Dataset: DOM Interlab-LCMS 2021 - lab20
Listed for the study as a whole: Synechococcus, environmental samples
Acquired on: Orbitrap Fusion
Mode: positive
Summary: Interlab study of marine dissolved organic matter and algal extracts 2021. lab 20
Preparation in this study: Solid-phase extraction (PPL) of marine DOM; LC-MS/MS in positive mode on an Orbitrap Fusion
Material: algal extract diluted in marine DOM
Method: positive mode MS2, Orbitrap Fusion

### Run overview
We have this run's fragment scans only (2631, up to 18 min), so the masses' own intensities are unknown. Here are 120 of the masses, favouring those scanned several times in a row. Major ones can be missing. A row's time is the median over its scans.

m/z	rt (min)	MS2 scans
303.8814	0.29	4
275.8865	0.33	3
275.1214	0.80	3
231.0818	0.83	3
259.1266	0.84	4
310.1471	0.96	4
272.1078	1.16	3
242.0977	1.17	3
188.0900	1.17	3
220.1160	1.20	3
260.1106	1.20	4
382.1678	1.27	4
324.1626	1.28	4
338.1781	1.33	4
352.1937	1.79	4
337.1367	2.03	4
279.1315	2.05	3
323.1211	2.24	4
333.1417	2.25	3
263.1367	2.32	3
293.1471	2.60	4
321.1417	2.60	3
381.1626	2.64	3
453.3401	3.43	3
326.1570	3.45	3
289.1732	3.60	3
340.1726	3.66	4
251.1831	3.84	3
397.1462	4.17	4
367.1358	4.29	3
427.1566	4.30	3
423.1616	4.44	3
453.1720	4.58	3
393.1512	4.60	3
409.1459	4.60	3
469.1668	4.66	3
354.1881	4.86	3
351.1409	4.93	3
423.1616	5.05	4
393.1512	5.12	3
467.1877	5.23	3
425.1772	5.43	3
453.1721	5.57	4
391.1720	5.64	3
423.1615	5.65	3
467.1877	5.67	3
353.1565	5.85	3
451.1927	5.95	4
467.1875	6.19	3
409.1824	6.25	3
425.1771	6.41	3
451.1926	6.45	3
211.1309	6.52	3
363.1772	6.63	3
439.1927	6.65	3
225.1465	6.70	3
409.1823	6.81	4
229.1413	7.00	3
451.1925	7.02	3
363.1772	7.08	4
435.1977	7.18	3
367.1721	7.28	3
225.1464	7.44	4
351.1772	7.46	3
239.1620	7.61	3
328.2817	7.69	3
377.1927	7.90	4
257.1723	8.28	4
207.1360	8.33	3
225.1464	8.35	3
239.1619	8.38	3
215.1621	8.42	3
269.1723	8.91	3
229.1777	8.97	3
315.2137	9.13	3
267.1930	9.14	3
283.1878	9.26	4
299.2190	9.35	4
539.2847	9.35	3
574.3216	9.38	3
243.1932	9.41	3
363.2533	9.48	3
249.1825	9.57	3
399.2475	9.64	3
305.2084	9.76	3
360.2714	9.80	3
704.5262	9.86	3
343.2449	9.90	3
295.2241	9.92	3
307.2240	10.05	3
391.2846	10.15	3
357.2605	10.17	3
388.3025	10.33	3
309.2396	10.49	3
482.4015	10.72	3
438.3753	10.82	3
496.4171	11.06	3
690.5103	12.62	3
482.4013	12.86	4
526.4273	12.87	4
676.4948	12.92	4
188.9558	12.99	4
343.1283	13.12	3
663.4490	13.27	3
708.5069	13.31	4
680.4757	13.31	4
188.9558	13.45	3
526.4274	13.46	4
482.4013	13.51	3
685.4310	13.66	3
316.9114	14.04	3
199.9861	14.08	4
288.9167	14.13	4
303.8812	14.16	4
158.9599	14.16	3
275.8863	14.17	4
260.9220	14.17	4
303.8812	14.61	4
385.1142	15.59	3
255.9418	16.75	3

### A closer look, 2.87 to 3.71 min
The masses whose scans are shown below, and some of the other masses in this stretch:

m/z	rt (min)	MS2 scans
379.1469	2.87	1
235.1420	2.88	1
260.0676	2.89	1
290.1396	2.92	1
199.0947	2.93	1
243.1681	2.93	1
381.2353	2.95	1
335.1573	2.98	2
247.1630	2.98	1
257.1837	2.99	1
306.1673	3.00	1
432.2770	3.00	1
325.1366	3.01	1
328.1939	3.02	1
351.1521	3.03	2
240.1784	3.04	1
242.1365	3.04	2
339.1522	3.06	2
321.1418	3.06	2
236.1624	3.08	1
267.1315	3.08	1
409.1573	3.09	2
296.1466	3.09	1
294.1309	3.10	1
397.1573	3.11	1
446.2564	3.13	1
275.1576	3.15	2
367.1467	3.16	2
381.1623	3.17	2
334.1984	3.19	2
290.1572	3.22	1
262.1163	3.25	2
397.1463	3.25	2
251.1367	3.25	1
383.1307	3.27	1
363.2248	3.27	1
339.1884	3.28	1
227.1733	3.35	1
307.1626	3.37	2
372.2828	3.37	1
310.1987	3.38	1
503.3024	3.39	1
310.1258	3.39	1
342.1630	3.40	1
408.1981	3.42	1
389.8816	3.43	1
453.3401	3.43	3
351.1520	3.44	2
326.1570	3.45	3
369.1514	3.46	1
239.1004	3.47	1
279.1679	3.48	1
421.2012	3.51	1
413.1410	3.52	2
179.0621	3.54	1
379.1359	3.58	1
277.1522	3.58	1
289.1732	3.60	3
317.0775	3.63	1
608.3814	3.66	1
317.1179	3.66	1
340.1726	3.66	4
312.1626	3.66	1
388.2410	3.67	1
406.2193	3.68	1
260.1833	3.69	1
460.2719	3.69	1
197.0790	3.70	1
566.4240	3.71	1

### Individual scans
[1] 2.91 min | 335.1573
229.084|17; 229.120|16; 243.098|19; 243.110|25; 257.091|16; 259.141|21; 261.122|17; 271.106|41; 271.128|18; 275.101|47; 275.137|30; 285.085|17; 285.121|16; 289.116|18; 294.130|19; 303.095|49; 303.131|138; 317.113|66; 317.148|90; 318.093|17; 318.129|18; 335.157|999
Composition C17H23N2O5+; not identified further.

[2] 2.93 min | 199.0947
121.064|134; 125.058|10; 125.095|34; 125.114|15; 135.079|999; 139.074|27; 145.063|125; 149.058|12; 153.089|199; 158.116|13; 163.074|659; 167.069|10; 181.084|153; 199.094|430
Ion C10H15O4+, likely [M+H]+ of C10H14O4; structure open. Estimated probability 0.83.
Peak assignments: 199.094: C10H15O4+ (precursor); 181.084: C10H13O3+ (loss of H2O); 163.074: C10H11O2+ (loss of 2 H2O); 153.089: C9H13O2+ (loss of CH2O2); 145.063: C10H9O+ (loss of 3 H2O); 135.079: C9H11O+ (loss of CH2O2 + H2O); 121.064: C8H9O+ (loss of C2H6O3)

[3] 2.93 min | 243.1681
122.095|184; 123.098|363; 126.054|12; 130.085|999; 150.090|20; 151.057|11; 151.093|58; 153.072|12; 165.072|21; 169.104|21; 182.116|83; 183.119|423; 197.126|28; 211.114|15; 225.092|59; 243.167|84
Low-mass fragments fit 130.085 C6H12NO2+, 122.095 C8H12N+.

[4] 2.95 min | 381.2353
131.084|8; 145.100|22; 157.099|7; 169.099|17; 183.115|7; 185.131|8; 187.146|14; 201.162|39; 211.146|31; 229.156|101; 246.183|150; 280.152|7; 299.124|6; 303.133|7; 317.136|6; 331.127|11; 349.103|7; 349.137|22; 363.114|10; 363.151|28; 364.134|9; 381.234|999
Candidate ion formulas, none certain: C20H33N2O5+, score 0.14. Low-mass fragments fit 169.099 C13H13+, 145.100 C11H13+, 131.084 C10H11+.

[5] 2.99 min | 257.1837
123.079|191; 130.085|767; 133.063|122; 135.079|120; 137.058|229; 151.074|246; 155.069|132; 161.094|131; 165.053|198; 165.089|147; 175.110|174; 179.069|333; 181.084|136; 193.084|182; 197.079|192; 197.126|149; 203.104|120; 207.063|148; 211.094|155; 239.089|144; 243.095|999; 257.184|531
Low-mass fragments fit 155.069 C8H11O3+, 130.085 C6H12NO2+, 123.079 C8H11O+.

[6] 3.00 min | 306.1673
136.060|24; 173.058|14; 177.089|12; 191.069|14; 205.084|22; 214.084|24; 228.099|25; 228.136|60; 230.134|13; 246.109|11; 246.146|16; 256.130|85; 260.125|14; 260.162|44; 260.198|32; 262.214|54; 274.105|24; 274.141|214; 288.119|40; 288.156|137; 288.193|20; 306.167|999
Ion C17H24NO4+, likely [M+H]+ of C17H23NO4; structure open. Estimated probability 0.85.
Peak assignments: 306.167: C17H24NO4+ (precursor); 288.156: C17H22NO3+ (loss of H2O); 274.141: C16H20NO3+ (loss of CH4O); 260.162: C16H22NO2+ (loss of CH2O2); 260.125: C15H18NO3+ (loss of C2H6O); 256.130: C16H18NO2+; 246.146: C15H20NO2+ (loss of C2H4O2); 246.109: C14H16NO3+ (loss of C3H8O); 228.136: C15H18NO+ (loss of C2H6O3); 228.099: C14H14NO2+; 205.084: C12H13O3+; 191.069: C11H11O3+; 177.089: C11H13O2+; 173.058: C11H9O2+

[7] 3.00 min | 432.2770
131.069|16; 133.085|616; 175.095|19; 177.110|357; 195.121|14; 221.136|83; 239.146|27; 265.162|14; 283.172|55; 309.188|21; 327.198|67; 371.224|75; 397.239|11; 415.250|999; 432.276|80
[M+NH4]+ of C18H38O10: Nonaethylene glycol, OCCOCCOCCOCCOCCOCCOCCOCCOCCO. Estimated probability 0.90. Class: Organooxygen compounds.
Structure candidates for C18H38O10 [M+NH4]+, most likely first: Nonaethylene glycol, OCCOCCOCCOCCOCCOCCOCCOCCOCCO, p=90%; not listed, p=10%
Peak assignments: 432.276: C18H42NO10+ (precursor); 415.250: C18H39O10+ (loss of NH3); 371.224: C16H35O9+ from *OCCOCCOCCOCCOCCOCCOCCOCCO; 327.198: C14H31O8+ from *OCCOCCOCCOCCOCCOCCOCCO; 283.172: C12H27O7+ from *OCCOCCOCCOCCOCCOCCO; 221.136: C10H21O5+ from *CCOCCOCCOCCOCCO; 177.110: C8H17O4+ from *CCOCCOCCOCCO; 133.085: C6H13O3+ from *CCOCCOCCO

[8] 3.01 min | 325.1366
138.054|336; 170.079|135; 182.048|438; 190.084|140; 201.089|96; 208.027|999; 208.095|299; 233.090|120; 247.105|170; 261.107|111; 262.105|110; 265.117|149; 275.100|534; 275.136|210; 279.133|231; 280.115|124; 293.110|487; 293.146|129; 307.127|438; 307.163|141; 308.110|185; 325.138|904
Neutral losses: NH3 to 308.110, CH4O to 293.110, CH3NO to 280.115, C2H4O2 to 265.117. Low-mass fragments fit 170.079 C8H12NO3+, 138.054 C7H8NO2+.

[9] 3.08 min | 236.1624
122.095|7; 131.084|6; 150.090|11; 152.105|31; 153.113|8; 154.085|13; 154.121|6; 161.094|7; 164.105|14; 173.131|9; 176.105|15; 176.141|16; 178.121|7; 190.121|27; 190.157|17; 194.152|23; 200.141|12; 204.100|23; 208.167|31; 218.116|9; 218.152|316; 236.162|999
Composition C14H22NO2+; not identified further. Estimated probability 1.00.
Peak assignments: 236.162: C14H22NO2+ (precursor); 218.152: C14H20NO+ (loss of H2O); 208.167: C13H22NO+ (loss of CO); 194.152: C12H20NO+ (loss of C2H2O); 190.157: C13H20N+ (loss of CH2O2); 190.121: C12H16NO+ (loss of C2H6O); 176.141: C12H18N+ (loss of C2H4O2); 176.105: C11H14NO+ (loss of C3H8O); 164.105: C10H14NO+ (loss of C4H8O); 154.085: C8H12NO2+ (loss of C6H10); 152.105: C9H14NO+ (loss of C5H8O)

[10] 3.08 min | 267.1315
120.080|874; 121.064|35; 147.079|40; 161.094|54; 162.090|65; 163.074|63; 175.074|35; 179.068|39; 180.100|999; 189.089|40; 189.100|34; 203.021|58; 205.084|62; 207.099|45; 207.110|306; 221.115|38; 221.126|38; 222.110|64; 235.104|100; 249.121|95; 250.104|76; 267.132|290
Ion C13H19N2O4+, likely [M+H]+ of C13H18N2O4; structure open. Estimated probability 0.95.
Structure candidates for C13H18N2O4 [M+H]+, most likely first: COC(=O)C(Cc1ccccc1)NC(=O)C(N)CO (in silico), p=19%; COC(=O)C(Cc1ccccc1)NC(=O)C(O)CN, p=4%; not listed, p=77%
Peak assignments: 267.132: C13H19N2O4+ (precursor); 250.104: C13H16NO4+ (loss of NH3); 249.121: C13H17N2O3+ (loss of H2O); 222.110: C12H16NO3+ (loss of CH3NO); 207.110: C11H15N2O2+ (loss of C2H4O2); 207.099: C12H15O3+ (loss of CH4N2O); 205.084: C12H13O3+ (loss of CH6N2O); 189.089: C12H13O2+ (loss of CH6N2O2); 180.100: C10H14NO2+ (loss of C3H5NO2); 163.074: C10H11O2+; 162.090: C10H12NO+; 161.094: C11H13O+; 147.079: C10H11O+; 120.080: C8H10N+

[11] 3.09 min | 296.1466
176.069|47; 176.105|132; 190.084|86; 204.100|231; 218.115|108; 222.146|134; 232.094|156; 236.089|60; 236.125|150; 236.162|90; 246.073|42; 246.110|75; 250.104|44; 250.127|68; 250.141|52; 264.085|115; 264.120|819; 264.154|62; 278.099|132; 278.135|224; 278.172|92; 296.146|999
Composition C15H22NO5+; not identified further. Estimated probability 1.00.
Peak assignments: 296.146: C15H22NO5+ (precursor); 278.135: C15H20NO4+ (loss of H2O); 264.120: C14H18NO4+ (loss of CH4O); 250.141: C14H20NO3+ (loss of CH2O2); 250.104: C13H16NO4+ (loss of C2H6O); 246.110: C14H16NO3+; 236.125: C13H18NO3+ (loss of C2H4O2); 236.089: C12H14NO4+ (loss of C3H8O); 232.094: C13H14NO3+; 222.146: C13H20NO2+ (loss of C2H2O3); 218.115: C13H16NO2+ (loss of C2H6O3); 204.100: C12H14NO2+ (loss of C3H8O3); 190.084: C11H12NO2+; 176.105: C11H14NO+; 176.069: C10H10NO2+

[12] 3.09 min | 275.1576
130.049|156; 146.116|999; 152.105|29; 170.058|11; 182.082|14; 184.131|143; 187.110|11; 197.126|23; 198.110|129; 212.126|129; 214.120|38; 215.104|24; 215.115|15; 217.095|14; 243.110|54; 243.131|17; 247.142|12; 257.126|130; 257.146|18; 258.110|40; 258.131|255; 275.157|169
Ion C12H23N2O5+, likely [M+H]+ of C12H22N2O5; structure open. Estimated probability 0.98.
Peak assignments: 275.157: C12H23N2O5+ (precursor); 258.131: C12H20NO5+ (loss of NH3); 212.126: C11H18NO3+ (loss of CH5NO2); 198.110: C10H16NO3+ (loss of C2H7NO2); 184.131: C10H18NO2+ (loss of C2H5NO3); 146.116: C7H16NO2+; 130.049: C5H8NO3+

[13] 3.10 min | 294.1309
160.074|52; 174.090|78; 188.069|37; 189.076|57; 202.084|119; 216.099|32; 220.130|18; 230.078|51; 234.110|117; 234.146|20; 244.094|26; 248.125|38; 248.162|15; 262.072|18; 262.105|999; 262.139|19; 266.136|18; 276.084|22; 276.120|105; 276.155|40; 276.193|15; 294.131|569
Composition C15H20NO5+; not identified further. Estimated probability 1.00.
Peak assignments: 294.131: C15H20NO5+ (precursor); 276.120: C15H18NO4+ (loss of H2O); 262.105: C14H16NO4+ (loss of CH4O); 234.110: C13H16NO3+ (loss of C2H4O2); 230.078: C13H12NO3+; 202.084: C12H12NO2+ (loss of C3H8O3); 174.090: C11H12NO+; 160.074: C10H10NO+

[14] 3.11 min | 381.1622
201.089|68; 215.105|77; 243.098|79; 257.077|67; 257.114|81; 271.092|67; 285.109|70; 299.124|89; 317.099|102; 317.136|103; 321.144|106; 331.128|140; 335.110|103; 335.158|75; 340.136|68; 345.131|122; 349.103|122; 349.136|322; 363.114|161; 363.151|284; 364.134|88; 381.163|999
Composition C18H25N2O7+; not identified further. Another ion of the same compound would help confirm this. Estimated probability 0.94.
Peak assignments: 381.163: C18H25N2O7+ (precursor); 363.151: C18H23N2O6+ (loss of H2O); 349.136: C17H21N2O6+ (loss of CH4O); 340.136: C16H22NO7+ (loss of C2H3N); 335.110: C17H19O7+ (loss of CH6N2); 317.099: C17H17O6+; 285.109: C17H17O4+; 257.114: C16H17O3+; 257.077: C15H13O4+; 243.098: C15H15O3+; 215.105: C14H15O2+; 201.089: C13H13O2+

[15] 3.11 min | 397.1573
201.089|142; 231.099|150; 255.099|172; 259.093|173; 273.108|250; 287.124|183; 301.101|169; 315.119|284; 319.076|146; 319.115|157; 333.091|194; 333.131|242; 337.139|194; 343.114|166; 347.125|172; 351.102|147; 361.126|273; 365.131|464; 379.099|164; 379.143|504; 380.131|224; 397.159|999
Reads as calcium adduct ion (CaC12H32NO9Na+). Estimated probability 0.69.

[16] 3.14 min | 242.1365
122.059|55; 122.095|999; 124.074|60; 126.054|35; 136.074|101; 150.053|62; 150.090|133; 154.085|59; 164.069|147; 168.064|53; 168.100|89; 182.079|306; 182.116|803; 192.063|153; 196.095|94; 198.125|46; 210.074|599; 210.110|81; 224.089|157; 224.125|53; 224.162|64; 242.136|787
Ion C12H20NO4+, likely [M+H]+ of C12H19NO4; structure open. Estimated probability 0.83.
Peak assignments: 242.136: C12H20NO4+ (precursor); 224.125: C12H18NO3+ (loss of H2O); 210.110: C11H16NO3+ (loss of CH4O); 196.095: C10H14NO3+ (loss of C2H6O); 182.116: C10H16NO2+ (loss of C2H4O2); 182.079: C9H12NO3+ (loss of C3H8O); 168.100: C9H14NO2+ (loss of C3H6O2); 168.064: C8H10NO3+ (loss of C4H10O); 164.069: C9H10NO2+; 154.085: C8H12NO2+ (loss of C4H8O2); 150.090: C9H12NO+ (loss of C3H8O3); 136.074: C8H10NO+; 124.074: C7H10NO+; 122.095: C8H12N+; 122.059: C7H8NO+

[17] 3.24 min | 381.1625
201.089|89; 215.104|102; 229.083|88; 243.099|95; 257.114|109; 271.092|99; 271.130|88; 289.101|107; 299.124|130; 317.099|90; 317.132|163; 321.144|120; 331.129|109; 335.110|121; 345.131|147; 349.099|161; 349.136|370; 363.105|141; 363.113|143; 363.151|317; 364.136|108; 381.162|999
Best ion formula, uncertain: C18H25N2O7+. Another ion of the same compound would help confirm this. Estimated probability 0.82.
Peak assignments: 381.162: C18H25N2O7+ (precursor); 363.151: C18H23N2O6+ (loss of H2O); 349.136: C17H21N2O6+ (loss of CH4O); 335.110: C17H19O7+ (loss of CH6N2); 317.099: C17H17O6+; 271.130: C17H19O3+; 257.114: C16H17O3+; 243.099: C15H15O3+; 229.083: C14H13O3+; 215.104: C14H15O2+; 201.089: C13H13O2+

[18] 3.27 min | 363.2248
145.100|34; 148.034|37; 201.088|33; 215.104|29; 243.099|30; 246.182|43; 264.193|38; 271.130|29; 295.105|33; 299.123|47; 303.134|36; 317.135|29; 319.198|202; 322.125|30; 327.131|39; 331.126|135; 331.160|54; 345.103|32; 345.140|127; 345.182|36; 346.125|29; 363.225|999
Low-mass fragments fit 145.100 C11H13+.

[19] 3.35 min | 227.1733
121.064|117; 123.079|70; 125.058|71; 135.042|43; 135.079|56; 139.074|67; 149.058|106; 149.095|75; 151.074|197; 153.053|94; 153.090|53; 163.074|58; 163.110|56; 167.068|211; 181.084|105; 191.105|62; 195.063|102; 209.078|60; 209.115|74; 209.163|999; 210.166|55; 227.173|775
Best ion formula, uncertain: C12H23N2O2+. Estimated probability 0.87.
Peak assignments: 227.173: C12H23N2O2+ (precursor); 209.163: C12H21N2O+ (loss of H2O); 163.110: C11H15O+; 153.090: C9H13O2+ (loss of C3H10N2); 149.095: C10H13O+; 139.074: C8H11O2+ (loss of C4H12N2); 135.079: C9H11O+; 125.058: C7H9O2+; 123.079: C8H11O+; 121.064: C8H9O+

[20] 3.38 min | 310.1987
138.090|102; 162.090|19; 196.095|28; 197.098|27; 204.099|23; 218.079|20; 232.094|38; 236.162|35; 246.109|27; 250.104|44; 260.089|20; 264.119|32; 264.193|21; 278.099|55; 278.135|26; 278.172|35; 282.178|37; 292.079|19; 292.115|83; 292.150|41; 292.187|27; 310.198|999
Best ion formula, uncertain: C17H28NO4+.

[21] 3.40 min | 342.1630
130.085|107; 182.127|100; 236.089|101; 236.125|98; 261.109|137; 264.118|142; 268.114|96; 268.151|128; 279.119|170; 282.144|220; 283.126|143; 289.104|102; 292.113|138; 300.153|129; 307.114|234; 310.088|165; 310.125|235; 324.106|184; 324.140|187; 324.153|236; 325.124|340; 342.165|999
Neutral losses: C2H2O to 300.153. Low-mass fragments fit 130.085 C6H12NO2+.

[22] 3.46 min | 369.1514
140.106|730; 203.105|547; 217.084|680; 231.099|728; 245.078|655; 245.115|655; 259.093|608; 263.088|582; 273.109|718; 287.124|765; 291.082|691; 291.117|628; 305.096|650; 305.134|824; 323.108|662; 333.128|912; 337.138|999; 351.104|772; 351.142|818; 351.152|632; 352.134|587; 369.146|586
Ion C18H25O8+, likely [M+H]+ of C18H24O8; structure open. Estimated probability 0.84.
Peak assignments: 369.146: C18H25O8+ (precursor); 291.082: C15H15O6+; 287.124: C17H19O4+; 273.109: C16H17O4+; 263.088: C14H15O5+; 259.093: C15H15O4+; 245.115: C15H17O3+; 231.099: C14H15O3+; 217.084: C13H13O3+; 203.105: C13H15O2+

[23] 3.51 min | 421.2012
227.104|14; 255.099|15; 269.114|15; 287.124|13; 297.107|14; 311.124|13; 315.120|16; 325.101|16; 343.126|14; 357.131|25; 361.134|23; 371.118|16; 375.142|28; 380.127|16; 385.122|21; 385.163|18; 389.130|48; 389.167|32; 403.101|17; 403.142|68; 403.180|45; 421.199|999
Best ion formula, uncertain: C17H34NaO10+. Another ion of the same compound would help confirm this.

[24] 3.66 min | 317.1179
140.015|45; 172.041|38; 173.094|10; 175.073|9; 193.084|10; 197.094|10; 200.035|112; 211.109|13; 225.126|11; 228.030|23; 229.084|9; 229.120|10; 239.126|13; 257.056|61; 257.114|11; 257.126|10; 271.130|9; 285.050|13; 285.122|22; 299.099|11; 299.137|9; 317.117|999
No confident match or formula.

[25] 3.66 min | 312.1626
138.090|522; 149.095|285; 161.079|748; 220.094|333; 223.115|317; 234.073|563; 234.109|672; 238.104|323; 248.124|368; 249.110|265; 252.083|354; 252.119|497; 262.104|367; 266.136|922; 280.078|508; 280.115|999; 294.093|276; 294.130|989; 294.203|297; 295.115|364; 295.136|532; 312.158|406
Best ion formula, uncertain: C12H26NO8+. This spectrum alone may not be enough to confirm it.

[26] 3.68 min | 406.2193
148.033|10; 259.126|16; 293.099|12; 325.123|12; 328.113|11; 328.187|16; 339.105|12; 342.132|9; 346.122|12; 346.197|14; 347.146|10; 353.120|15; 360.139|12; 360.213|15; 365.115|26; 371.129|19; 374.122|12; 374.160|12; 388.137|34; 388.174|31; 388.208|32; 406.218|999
Neutral losses: H2O to 388.208, CH2O2 to 360.213, C3H9N to 347.146, C2H4O2 to 346.197.

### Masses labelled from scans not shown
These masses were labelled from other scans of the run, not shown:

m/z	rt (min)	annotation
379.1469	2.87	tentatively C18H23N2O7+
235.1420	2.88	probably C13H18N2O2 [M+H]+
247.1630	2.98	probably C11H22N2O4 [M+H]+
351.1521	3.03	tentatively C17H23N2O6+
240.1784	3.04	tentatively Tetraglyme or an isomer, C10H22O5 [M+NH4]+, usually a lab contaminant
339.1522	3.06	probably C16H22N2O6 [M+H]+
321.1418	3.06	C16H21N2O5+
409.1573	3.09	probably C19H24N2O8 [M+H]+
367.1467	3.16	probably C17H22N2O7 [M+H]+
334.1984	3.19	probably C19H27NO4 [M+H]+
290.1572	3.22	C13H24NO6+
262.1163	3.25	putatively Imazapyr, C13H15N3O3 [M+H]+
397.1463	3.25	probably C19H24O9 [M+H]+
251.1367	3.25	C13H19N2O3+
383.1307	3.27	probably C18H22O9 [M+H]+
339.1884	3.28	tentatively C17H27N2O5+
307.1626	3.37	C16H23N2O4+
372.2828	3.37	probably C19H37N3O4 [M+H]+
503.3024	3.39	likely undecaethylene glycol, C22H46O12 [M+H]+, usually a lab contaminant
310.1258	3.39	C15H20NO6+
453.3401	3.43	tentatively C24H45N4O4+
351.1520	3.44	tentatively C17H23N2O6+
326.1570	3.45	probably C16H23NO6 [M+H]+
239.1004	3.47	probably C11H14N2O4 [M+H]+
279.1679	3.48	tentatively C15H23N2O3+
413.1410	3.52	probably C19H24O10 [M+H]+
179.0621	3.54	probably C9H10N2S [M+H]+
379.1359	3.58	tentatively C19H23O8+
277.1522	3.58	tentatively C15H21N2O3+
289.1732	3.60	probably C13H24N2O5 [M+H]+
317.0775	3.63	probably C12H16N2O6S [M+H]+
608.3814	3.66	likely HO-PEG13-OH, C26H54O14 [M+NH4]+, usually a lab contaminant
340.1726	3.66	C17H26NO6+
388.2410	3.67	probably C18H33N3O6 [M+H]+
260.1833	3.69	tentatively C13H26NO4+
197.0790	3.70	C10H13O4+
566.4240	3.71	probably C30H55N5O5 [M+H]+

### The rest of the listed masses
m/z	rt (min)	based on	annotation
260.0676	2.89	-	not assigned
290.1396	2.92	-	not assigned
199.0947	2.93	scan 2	probably C10H14O4 [M+H]+
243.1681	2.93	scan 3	not assigned
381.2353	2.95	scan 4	not assigned
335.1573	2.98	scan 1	probably C17H23N2O5+
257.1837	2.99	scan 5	not assigned
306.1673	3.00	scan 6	probably C17H23NO4 [M+H]+
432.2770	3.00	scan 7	Nonaethylene glycol, C18H38O10 [M+NH4]+, usually a lab contaminant
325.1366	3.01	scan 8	not assigned
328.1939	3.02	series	likely an ethoxylated polymer, one of a series 44.026 Da apart in neutral mass
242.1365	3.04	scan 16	probably C12H19NO4 [M+H]+
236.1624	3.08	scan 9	C14H22NO2+
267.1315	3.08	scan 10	probably C13H18N2O4 [M+H]+
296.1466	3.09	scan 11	C15H22NO5+
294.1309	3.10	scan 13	C15H20NO5+
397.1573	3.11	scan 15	probably a calcium adduct ion
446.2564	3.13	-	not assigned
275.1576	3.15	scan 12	probably C12H22N2O5 [M+H]+
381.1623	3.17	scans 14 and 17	probably C18H25N2O7+
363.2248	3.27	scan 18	not assigned
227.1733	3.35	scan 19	tentatively C12H23N2O2+
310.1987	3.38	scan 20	tentatively C17H28NO4+
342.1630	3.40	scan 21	not assigned
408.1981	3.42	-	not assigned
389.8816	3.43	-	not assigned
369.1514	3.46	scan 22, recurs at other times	probably C18H24O8 [M+H]+ (perhaps background, or a peak's tail)
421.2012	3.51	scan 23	tentatively C17H34NaO10+
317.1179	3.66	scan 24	not assigned
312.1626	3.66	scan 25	tentatively C12H26NO8+, in a PEG-type series, so probably a contaminant
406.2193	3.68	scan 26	not assigned
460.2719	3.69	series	likely an ethoxylated polymer, one of a series 44.026 Da apart in neutral mass